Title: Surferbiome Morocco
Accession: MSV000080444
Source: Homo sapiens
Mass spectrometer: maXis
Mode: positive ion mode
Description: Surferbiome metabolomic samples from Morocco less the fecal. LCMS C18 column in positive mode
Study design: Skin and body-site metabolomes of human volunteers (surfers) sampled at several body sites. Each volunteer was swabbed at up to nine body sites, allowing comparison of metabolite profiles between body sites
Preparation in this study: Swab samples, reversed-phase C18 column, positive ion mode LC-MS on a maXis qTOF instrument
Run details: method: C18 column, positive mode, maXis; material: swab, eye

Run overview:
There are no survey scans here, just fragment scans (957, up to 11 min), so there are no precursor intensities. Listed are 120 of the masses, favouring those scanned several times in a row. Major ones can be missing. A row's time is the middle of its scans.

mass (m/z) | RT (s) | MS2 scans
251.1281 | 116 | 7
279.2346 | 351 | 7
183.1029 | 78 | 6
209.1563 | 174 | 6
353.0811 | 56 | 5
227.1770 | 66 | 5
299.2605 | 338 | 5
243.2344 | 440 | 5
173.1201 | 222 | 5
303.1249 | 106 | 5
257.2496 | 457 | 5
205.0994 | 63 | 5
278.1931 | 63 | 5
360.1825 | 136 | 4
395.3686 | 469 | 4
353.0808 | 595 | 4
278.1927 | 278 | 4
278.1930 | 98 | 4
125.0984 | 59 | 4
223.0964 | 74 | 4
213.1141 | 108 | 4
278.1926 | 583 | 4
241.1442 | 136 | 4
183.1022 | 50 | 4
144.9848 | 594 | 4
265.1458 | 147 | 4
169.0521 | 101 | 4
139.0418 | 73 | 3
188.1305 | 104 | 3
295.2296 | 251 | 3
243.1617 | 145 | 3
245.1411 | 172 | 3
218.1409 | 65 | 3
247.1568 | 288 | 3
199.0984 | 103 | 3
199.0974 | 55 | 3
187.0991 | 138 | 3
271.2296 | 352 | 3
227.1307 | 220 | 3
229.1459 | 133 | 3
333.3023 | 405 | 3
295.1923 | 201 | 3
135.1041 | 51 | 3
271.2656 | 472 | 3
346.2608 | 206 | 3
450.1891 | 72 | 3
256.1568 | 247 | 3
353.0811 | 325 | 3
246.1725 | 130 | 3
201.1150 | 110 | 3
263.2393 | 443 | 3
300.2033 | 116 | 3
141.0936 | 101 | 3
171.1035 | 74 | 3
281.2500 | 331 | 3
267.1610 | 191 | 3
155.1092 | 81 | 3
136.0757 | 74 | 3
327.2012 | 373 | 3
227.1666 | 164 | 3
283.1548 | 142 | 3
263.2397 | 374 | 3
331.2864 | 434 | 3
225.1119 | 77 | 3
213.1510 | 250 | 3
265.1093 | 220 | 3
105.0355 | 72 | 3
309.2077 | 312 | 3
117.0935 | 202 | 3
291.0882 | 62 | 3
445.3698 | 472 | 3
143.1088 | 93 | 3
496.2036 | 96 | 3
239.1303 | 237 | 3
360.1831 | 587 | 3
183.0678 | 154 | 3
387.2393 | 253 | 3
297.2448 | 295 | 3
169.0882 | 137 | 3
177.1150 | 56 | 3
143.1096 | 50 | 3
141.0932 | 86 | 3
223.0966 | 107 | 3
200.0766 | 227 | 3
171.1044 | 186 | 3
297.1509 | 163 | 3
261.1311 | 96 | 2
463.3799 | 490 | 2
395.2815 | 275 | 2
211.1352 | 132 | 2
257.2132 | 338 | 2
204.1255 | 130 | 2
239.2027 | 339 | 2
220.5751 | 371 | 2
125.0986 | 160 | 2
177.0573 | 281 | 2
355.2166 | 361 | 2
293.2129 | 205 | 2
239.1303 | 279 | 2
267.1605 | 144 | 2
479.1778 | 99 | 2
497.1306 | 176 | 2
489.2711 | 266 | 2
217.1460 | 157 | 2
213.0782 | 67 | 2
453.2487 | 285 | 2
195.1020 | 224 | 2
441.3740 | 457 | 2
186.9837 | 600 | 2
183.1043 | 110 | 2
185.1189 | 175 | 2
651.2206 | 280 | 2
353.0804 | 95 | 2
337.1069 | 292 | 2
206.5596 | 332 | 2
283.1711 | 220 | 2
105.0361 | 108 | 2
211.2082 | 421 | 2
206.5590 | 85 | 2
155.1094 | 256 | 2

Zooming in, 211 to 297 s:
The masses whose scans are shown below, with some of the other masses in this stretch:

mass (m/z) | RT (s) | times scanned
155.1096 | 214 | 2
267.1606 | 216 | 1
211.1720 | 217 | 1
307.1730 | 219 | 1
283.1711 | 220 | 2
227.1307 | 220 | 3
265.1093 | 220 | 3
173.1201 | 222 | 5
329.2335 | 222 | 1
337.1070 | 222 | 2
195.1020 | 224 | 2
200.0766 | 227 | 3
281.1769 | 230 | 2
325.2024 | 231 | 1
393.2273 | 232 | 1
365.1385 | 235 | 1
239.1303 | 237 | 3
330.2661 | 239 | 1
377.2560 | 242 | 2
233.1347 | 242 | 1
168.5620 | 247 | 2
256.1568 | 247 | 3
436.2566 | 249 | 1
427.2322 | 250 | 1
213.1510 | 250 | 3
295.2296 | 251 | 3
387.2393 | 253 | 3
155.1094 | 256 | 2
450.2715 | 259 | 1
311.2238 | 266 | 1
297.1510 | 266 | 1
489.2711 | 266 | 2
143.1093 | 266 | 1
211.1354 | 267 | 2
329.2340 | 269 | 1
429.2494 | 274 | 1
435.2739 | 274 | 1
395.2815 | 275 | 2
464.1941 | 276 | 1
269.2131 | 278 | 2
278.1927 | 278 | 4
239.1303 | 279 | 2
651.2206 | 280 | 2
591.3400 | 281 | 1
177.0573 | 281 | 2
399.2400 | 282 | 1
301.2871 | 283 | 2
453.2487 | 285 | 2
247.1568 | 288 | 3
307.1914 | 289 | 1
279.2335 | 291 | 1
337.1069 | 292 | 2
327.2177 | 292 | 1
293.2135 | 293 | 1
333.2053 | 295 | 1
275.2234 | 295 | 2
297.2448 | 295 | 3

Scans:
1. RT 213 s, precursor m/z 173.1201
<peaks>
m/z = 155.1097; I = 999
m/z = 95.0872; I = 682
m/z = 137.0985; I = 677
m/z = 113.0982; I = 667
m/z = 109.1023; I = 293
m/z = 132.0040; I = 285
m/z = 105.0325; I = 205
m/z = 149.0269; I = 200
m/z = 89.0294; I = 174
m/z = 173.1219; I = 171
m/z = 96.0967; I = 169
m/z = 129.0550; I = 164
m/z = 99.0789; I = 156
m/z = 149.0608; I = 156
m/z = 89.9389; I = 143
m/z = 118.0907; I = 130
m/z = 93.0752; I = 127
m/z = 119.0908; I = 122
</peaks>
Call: Ion formula probably C9H17O3+. Confidence 0.58.
Assigned peaks: 155.1097: C9H15O2+ (loss of H2O); 137.0985: C9H13O+ (loss of 2 H2O); 129.0550: C6H9O3+ (loss of C3H8); 113.0982: C7H13O+ (loss of C2H4O2); 109.1023: C8H13+ (loss of CH2O2 + H2O); 95.0872: C7H11+ (loss of C2H6O3)

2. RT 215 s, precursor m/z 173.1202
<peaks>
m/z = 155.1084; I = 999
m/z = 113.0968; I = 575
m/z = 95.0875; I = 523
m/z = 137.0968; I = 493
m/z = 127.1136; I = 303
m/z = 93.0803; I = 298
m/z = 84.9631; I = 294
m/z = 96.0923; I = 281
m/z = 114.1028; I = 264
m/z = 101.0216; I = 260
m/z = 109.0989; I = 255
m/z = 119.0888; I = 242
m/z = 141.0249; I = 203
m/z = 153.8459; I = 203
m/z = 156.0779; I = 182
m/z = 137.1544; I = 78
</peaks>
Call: C9H17O3+; most likely C9H16O3 as [M+H]+. No structure assigned. A better scan would help confirm this. Confidence 0.72.
Assigned peaks: 155.1084: C9H15O2+ (loss of H2O); 137.0968: C9H13O+ (loss of 2 H2O); 127.1136: C8H15O+ (loss of CH2O2); 113.0968: C7H13O+ (loss of C2H4O2); 95.0875: C7H11+ (loss of C2H6O3)

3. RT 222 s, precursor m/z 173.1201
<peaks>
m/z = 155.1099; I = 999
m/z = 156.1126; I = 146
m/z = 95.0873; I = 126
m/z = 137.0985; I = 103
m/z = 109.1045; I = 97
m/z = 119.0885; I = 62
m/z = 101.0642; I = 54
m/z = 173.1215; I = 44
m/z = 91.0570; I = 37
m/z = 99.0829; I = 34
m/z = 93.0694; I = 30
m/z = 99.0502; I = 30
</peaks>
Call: Ion formula probably C9H17O3+. A better scan would help confirm this.

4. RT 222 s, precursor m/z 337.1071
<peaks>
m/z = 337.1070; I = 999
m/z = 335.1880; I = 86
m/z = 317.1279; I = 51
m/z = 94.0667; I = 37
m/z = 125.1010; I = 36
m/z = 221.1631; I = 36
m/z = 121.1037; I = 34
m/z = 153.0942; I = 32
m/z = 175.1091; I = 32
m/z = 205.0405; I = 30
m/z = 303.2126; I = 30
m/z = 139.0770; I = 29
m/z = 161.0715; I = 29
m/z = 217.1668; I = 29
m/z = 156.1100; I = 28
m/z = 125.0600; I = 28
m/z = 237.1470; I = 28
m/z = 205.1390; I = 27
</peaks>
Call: Ion formula C18H18NaO5+; adduct and structure open. Another ion of the same compound would help confirm this.

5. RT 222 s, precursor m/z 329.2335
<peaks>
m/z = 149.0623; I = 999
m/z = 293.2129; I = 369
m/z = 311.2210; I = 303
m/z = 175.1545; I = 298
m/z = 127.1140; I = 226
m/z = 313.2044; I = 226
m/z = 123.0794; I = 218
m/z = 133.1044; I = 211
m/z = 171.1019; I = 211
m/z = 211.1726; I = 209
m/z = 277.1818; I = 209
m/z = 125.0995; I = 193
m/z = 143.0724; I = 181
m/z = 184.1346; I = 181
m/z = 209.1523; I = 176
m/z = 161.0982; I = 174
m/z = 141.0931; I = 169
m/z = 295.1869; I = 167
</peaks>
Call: Ion formula probably C18H33O5+.

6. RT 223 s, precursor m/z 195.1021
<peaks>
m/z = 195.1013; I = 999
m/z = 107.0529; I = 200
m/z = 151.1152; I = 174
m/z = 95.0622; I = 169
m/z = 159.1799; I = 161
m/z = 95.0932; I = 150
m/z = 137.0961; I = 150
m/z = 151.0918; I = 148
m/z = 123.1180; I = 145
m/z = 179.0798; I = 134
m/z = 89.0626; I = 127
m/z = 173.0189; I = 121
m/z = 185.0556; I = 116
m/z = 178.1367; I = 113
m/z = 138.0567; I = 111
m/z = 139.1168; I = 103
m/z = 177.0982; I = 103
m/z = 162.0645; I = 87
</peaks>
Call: Appears at about the same time as scan 2, and together they fit one molecule, C9H16O3, as [M+H]+ there and [M+Na]+ here. Going by this scan only: Ion formula probably C11H15O3+. A better scan would help confirm this.

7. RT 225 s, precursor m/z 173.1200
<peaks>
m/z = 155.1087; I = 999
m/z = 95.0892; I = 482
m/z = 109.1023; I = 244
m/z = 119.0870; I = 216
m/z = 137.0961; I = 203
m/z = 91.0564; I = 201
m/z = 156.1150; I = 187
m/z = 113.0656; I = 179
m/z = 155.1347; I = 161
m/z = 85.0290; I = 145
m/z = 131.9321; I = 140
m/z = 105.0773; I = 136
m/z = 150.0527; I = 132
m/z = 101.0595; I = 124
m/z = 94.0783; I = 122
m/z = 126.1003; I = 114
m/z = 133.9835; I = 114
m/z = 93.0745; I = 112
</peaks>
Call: C9H17O3+; most likely C9H16O3 as [M+H]+. No structure assigned. Confidence 0.89.
Assigned peaks: 155.1087: C9H15O2+ (loss of H2O); 137.0961: C9H13O+ (loss of 2 H2O); 119.0870: C9H11+ (loss of 3 H2O); 109.1023: C8H13+ (loss of CH2O2 + H2O); 101.0595: C5H9O2+ (loss of C4H8O); 91.0564: C7H7+; 85.0290: C4H5O2+ (loss of C5H12O)
Possible structures for C9H16O3 [M+H]+ (probability): 4-oxononanoic acid, CCCCCC(=O)CCC(=O)O (0.19); 6-(2-hydroxybutyl)oxan-2-one, CCC(O)CC1CCCC(=O)O1 (0.06); not listed (0.75)

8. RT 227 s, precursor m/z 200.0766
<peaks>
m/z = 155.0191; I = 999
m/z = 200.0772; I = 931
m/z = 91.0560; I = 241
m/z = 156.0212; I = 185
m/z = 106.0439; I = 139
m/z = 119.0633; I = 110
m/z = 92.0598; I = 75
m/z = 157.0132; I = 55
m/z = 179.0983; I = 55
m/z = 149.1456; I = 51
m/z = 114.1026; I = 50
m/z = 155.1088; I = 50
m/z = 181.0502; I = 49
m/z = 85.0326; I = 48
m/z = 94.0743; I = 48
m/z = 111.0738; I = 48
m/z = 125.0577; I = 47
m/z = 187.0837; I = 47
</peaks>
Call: Ion formula probably C9H14NO2S+. Confidence 0.84.
Assigned peaks: 200.0772: precursor; 155.0191: C7H7O2S+ (loss of C2H7N); 91.0560: C7H7+

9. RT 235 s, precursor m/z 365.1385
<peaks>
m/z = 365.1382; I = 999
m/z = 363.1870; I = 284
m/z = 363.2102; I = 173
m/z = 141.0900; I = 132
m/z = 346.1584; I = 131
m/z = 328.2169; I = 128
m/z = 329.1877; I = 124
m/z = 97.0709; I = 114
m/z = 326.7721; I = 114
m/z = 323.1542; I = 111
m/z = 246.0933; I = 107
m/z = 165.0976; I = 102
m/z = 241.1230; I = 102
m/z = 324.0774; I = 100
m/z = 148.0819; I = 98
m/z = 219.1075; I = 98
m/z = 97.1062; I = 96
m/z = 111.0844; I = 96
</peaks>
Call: Ion formula C20H22NaO5+; adduct and structure open. Another ion of the same compound would help confirm this.

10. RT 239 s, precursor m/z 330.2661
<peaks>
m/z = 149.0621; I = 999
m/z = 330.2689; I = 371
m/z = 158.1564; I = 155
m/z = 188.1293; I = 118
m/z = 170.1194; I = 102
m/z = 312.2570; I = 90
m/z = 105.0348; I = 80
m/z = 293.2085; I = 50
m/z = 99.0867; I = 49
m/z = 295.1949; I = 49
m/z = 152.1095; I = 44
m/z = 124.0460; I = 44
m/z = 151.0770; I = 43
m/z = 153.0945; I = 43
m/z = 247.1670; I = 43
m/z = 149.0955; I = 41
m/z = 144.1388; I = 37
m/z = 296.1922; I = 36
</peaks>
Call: Ion formula probably C18H36NO4+. Confidence 0.87.
Assigned peaks: 330.2689: precursor; 312.2570: C18H34NO3+ (loss of H2O); 188.1293: C9H18NO3+; 170.1194: C9H16NO2+; 158.1564: C9H20NO+; 152.1095: C9H14NO+; 151.0770: C9H11O2+; 149.0621: C9H9O2+; 105.0348: C7H5O+

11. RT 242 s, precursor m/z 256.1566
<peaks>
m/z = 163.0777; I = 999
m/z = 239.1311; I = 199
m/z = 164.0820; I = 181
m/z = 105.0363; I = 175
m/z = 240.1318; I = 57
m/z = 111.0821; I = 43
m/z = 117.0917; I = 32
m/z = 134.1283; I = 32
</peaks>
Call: C13H22NO4+; most likely C13H18O4 as [M+NH4]+. No structure assigned. Confidence 0.94. Likely class: Benzene and substituted derivatives.
Assigned peaks: 239.1311: C13H19O4+ (loss of NH3); 163.0777: C10H11O2+; 111.0821: C7H11O+

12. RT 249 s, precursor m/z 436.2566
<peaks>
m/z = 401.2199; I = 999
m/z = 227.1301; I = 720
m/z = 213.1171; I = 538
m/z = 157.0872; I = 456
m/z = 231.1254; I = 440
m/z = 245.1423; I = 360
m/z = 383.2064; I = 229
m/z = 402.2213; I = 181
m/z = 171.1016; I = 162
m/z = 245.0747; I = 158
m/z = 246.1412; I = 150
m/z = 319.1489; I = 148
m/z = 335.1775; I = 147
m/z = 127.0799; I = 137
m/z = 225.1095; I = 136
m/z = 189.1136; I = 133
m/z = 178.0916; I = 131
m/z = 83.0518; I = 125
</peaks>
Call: Ion formula C20H38NO9+; adduct and structure open. Confidence 0.99.
Assigned peaks: 401.2199: C20H33O8+ (loss of H2O + NH3); 383.2064: C20H31O7+ (loss of 2 H2O + NH3); 245.1423: C12H21O5+; 231.1254: C11H19O5+; 227.1301: C12H19O4+; 189.1136: C9H17O4+; 171.1016: C9H15O3+; 157.0872: C8H13O3+

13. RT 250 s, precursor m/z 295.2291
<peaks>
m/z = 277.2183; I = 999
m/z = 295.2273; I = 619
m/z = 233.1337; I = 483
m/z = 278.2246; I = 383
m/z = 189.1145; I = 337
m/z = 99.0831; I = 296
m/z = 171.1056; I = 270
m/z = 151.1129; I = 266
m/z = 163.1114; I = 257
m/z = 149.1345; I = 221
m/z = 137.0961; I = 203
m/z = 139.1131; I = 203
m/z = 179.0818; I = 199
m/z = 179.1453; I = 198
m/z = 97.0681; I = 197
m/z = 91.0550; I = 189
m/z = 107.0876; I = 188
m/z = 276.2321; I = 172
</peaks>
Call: Ion formula C18H31O3+; adduct and structure open. Confidence 0.99.
Assigned peaks: 295.2273: precursor; 277.2183: C18H29O2+ (loss of H2O); 179.1453: C12H19O+; 163.1114: C11H15O+; 151.1129: C10H15O+; 149.1345: C11H17+; 139.1131: C9H15O+; 137.0961: C9H13O+; 107.0876: C8H11+; 91.0550: C7H7+

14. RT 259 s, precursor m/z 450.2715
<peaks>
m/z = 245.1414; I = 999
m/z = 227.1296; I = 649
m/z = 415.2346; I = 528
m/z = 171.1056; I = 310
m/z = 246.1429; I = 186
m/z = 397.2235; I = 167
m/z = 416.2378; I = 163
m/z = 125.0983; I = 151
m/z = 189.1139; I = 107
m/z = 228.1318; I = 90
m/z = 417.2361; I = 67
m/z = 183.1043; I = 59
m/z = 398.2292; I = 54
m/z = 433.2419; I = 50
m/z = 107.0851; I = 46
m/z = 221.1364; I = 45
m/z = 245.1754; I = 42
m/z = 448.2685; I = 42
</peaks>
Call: Ion formula C21H40NO9+; adduct and structure open. Confidence 1.00. Likely class: Glycerolipids.
Assigned peaks: 415.2346: C21H35O8+ (loss of H2O + NH3); 397.2235: C21H33O7+ (loss of 2 H2O + NH3); 245.1754: C13H25O4+; 245.1414: C12H21O5+; 227.1296: C12H19O4+; 221.1364: C17H17+; 189.1139: C9H17O4+; 183.1043: C10H15O3+; 125.0983: C8H13O+; 107.0851: C8H11+

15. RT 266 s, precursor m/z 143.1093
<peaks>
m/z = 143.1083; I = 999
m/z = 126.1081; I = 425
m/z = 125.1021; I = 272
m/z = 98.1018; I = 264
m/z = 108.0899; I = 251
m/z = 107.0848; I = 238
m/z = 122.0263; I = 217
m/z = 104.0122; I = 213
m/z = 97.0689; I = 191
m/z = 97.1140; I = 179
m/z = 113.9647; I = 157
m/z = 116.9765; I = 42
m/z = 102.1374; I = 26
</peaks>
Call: Ion formula C8H15O2+; adduct and structure open. A better scan would help confirm this.

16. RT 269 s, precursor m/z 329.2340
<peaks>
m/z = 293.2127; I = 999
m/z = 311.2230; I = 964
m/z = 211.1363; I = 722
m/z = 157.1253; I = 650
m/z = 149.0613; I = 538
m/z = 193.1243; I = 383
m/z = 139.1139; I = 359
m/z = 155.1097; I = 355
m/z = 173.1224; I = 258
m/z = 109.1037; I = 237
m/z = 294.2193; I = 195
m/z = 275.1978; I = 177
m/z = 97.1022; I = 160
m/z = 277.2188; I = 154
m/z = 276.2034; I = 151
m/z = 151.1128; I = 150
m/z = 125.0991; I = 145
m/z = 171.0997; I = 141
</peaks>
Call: C18H33O5+; most likely C18H32O5 as [M+H]+. No structure assigned. Confidence 0.81.
Assigned peaks: 311.2230: C18H31O4+ (loss of H2O); 293.2127: C18H29O3+ (loss of 2 H2O); 211.1363: C12H19O3+; 157.1253: C9H17O2+; 155.1097: C9H15O2+; 151.1128: C10H15O+; 149.0613: C9H9O2+; 139.1139: C9H15O+; 109.1037: C8H13+; 97.1022: C7H13+

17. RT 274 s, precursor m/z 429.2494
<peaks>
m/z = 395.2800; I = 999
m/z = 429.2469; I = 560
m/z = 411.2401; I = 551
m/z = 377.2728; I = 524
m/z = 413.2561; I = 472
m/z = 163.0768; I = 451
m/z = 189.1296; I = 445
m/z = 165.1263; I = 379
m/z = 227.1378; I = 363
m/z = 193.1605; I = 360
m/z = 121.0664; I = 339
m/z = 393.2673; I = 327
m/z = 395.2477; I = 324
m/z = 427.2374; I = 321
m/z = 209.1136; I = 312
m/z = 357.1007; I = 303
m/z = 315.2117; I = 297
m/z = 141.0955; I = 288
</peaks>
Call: Losses from the precursor: H2O to 411.2401.

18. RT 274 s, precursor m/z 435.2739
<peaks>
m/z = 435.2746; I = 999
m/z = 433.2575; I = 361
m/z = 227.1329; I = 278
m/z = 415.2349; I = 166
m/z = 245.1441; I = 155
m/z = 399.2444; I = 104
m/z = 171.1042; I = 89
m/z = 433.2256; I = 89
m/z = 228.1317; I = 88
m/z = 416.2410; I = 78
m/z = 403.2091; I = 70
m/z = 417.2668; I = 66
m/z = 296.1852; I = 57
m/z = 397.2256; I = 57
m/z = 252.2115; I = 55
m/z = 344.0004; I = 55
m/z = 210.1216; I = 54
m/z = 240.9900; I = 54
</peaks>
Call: Losses from the precursor: H2O to 417.2668.

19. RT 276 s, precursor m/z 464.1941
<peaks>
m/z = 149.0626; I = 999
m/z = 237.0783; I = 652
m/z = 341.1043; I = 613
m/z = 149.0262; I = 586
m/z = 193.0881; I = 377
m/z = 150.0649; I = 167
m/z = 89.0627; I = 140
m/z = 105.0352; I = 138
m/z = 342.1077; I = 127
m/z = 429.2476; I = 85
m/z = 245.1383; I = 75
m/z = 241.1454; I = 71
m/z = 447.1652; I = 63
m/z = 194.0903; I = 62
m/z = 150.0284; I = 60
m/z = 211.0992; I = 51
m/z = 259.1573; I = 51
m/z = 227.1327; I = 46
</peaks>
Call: C23H30NO9+; most likely C23H26O9 as [M+NH4]+. No structure assigned. Confidence 0.94. Likely class: Benzene and substituted derivatives.
Assigned peaks: 447.1652: C23H27O9+ (loss of NH3); 259.1573: C13H23O5+; 245.1383: C12H21O5+; 241.1454: C13H21O4+; 237.0783: C12H13O5+; 211.0992: C11H15O4+; 193.0881: C11H13O3+; 149.0626: C9H9O2+; 149.0262: C8H5O3+; 105.0352: C7H5O+
Possible structures for C23H26O9 [M+NH4]+ (probability): O=C(OCCOCCOC(=O)c1ccccc1C(=O)OCCOCCO)c1ccccc1 (in silico) (0.23); not listed (0.77)

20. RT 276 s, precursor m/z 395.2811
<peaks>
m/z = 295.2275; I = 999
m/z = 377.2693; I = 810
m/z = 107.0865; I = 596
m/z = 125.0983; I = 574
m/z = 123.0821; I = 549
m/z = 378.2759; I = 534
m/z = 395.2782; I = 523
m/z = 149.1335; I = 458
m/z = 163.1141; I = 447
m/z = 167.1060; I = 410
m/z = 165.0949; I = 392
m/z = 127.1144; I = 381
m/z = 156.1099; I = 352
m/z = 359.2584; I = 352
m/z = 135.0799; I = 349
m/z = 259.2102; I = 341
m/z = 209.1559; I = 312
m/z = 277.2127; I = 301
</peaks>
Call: Ion formula probably C23H39O5+. Confidence 0.82.
Assigned peaks: 395.2782: precursor; 377.2693: C23H37O4+ (loss of H2O); 359.2584: C23H35O3+ (loss of 2 H2O); 295.2275: C18H31O3+; 259.2102: C18H27O+; 209.1559: C13H21O2+; 163.1141: C11H15O+; 149.1335: C11H17+; 135.0799: C9H11O+; 127.1144: C8H15O+; 125.0983: C8H13O+; 123.0821: C8H11O+; 107.0865: C8H11+

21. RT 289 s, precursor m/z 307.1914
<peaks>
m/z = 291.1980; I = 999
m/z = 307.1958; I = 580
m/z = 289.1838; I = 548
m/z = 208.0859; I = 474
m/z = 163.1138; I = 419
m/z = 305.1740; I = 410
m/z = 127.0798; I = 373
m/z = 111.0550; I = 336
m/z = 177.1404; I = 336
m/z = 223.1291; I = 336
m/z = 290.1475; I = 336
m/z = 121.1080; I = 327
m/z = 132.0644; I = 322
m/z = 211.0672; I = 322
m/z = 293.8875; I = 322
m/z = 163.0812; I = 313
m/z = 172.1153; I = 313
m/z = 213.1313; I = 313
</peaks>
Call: Ion formula probably C18H27O4+. A better scan would help confirm this. Much of the strong signal is not assigned to this ion.

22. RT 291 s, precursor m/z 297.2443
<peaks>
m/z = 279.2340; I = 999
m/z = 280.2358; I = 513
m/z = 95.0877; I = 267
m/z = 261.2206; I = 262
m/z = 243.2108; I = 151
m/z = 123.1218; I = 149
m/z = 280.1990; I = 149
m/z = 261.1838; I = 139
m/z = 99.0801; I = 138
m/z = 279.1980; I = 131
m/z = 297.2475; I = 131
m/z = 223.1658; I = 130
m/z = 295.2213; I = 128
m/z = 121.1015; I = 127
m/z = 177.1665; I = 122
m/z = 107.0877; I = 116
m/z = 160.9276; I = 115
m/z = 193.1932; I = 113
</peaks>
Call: Ion formula C18H33O3+; adduct and structure open. Confidence 0.99.
Assigned peaks: 297.2475: precursor; 279.2340: C18H31O2+ (loss of H2O); 243.2108: C18H27+ (loss of 3 H2O); 177.1665: C13H21+; 121.1015: C9H13+; 107.0877: C8H11+; 99.0801: C6H11O+; 95.0877: C7H11+

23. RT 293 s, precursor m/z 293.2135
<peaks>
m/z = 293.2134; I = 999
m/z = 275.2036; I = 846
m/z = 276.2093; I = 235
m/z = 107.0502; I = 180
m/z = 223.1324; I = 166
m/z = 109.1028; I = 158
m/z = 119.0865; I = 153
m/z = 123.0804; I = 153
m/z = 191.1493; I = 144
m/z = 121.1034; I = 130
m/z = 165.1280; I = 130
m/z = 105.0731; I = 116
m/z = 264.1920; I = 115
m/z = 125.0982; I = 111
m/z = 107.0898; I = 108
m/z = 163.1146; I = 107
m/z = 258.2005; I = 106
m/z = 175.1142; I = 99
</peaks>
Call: Ion formula C18H29O3+; adduct and structure open. Confidence 0.91.
Assigned peaks: 293.2134: precursor; 275.2036: C18H27O2+ (loss of H2O); 223.1324: C13H19O3+ (loss of C5H10); 175.1142: C12H15O+; 165.1280: C11H17O+; 163.1146: C11H15O+; 125.0982: C8H13O+; 123.0804: C8H11O+; 121.1034: C9H13+; 119.0865: C9H11+; 109.1028: C8H13+; 107.0502: C7H7O+

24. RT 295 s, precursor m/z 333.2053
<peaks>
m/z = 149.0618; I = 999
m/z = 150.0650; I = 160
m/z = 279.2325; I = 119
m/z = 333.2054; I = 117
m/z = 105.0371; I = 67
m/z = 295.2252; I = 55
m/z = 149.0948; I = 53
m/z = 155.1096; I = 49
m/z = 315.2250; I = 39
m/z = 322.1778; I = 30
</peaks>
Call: Ion formula probably C18H30NaO4+. Another ion of the same compound would help confirm this. Confidence 0.81.
Assigned peaks: 333.2054: precursor; 155.1096: C9H15O2+; 149.0948: C8H14NaO+; 149.0618: C9H9O2+

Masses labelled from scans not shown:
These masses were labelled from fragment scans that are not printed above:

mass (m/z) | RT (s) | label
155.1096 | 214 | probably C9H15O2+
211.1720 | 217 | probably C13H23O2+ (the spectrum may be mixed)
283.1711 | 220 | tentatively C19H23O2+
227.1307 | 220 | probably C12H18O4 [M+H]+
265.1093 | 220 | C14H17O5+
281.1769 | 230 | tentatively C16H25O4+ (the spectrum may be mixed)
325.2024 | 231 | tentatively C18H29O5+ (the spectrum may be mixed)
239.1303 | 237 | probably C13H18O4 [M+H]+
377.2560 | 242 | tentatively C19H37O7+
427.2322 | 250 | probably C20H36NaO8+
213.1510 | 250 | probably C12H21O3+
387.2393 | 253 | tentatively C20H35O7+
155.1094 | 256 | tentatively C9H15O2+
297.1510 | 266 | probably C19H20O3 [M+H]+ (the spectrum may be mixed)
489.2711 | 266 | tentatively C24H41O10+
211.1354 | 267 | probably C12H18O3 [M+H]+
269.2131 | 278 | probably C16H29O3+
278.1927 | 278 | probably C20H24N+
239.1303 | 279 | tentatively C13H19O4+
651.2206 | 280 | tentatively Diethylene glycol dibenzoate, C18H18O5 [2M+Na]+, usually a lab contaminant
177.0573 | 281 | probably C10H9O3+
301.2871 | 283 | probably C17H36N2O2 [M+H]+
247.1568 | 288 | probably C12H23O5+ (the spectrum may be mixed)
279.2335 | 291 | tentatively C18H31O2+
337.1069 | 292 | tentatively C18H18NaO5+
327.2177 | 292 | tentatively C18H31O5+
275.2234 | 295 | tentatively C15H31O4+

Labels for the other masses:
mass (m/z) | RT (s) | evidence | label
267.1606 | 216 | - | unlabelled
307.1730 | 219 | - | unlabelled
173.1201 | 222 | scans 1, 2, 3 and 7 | probably C9H16O3 [M+H]+
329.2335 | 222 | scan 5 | tentatively C18H33O5+
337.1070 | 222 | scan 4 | probably C18H18NaO5+
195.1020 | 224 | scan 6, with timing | tentatively C11H15O3+, though it may just be [M+Na]+ of the molecule that gives 173.1201 (C9H16O3)
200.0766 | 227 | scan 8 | tentatively C9H14NO2S+
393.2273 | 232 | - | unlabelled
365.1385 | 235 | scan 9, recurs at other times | probably C20H22NaO5+ (perhaps background, or a peak's tail)
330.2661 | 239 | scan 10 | tentatively C18H36NO4+
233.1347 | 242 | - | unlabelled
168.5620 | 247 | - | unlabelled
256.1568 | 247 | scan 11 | probably C13H18O4 [M+NH4]+
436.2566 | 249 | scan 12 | C20H38NO9+
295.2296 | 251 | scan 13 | C18H31O3+
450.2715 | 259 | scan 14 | C21H40NO9+
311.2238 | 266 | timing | probably [M+H-H2O]+ of the molecule that gives 329.2340 (C18H32O5)
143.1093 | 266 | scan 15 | probably C8H15O2+
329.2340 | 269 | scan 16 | probably C18H32O5 [M+H]+
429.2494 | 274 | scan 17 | unlabelled
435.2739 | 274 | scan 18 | unlabelled
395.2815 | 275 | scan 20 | tentatively C23H39O5+
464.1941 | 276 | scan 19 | probably C23H26O9 [M+NH4]+
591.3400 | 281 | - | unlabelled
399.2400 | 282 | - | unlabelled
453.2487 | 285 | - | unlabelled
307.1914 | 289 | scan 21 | tentatively C18H27O4+ (the spectrum may be mixed)
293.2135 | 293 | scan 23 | C18H29O3+
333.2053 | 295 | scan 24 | tentatively C18H30NaO4+
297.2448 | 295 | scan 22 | C18H33O3+

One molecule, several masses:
- At 269 s, 2 masses probably come from one molecule, C18H32O5: 329.2340 [M+H]+ and 311.2238 [M+H-H2O]+.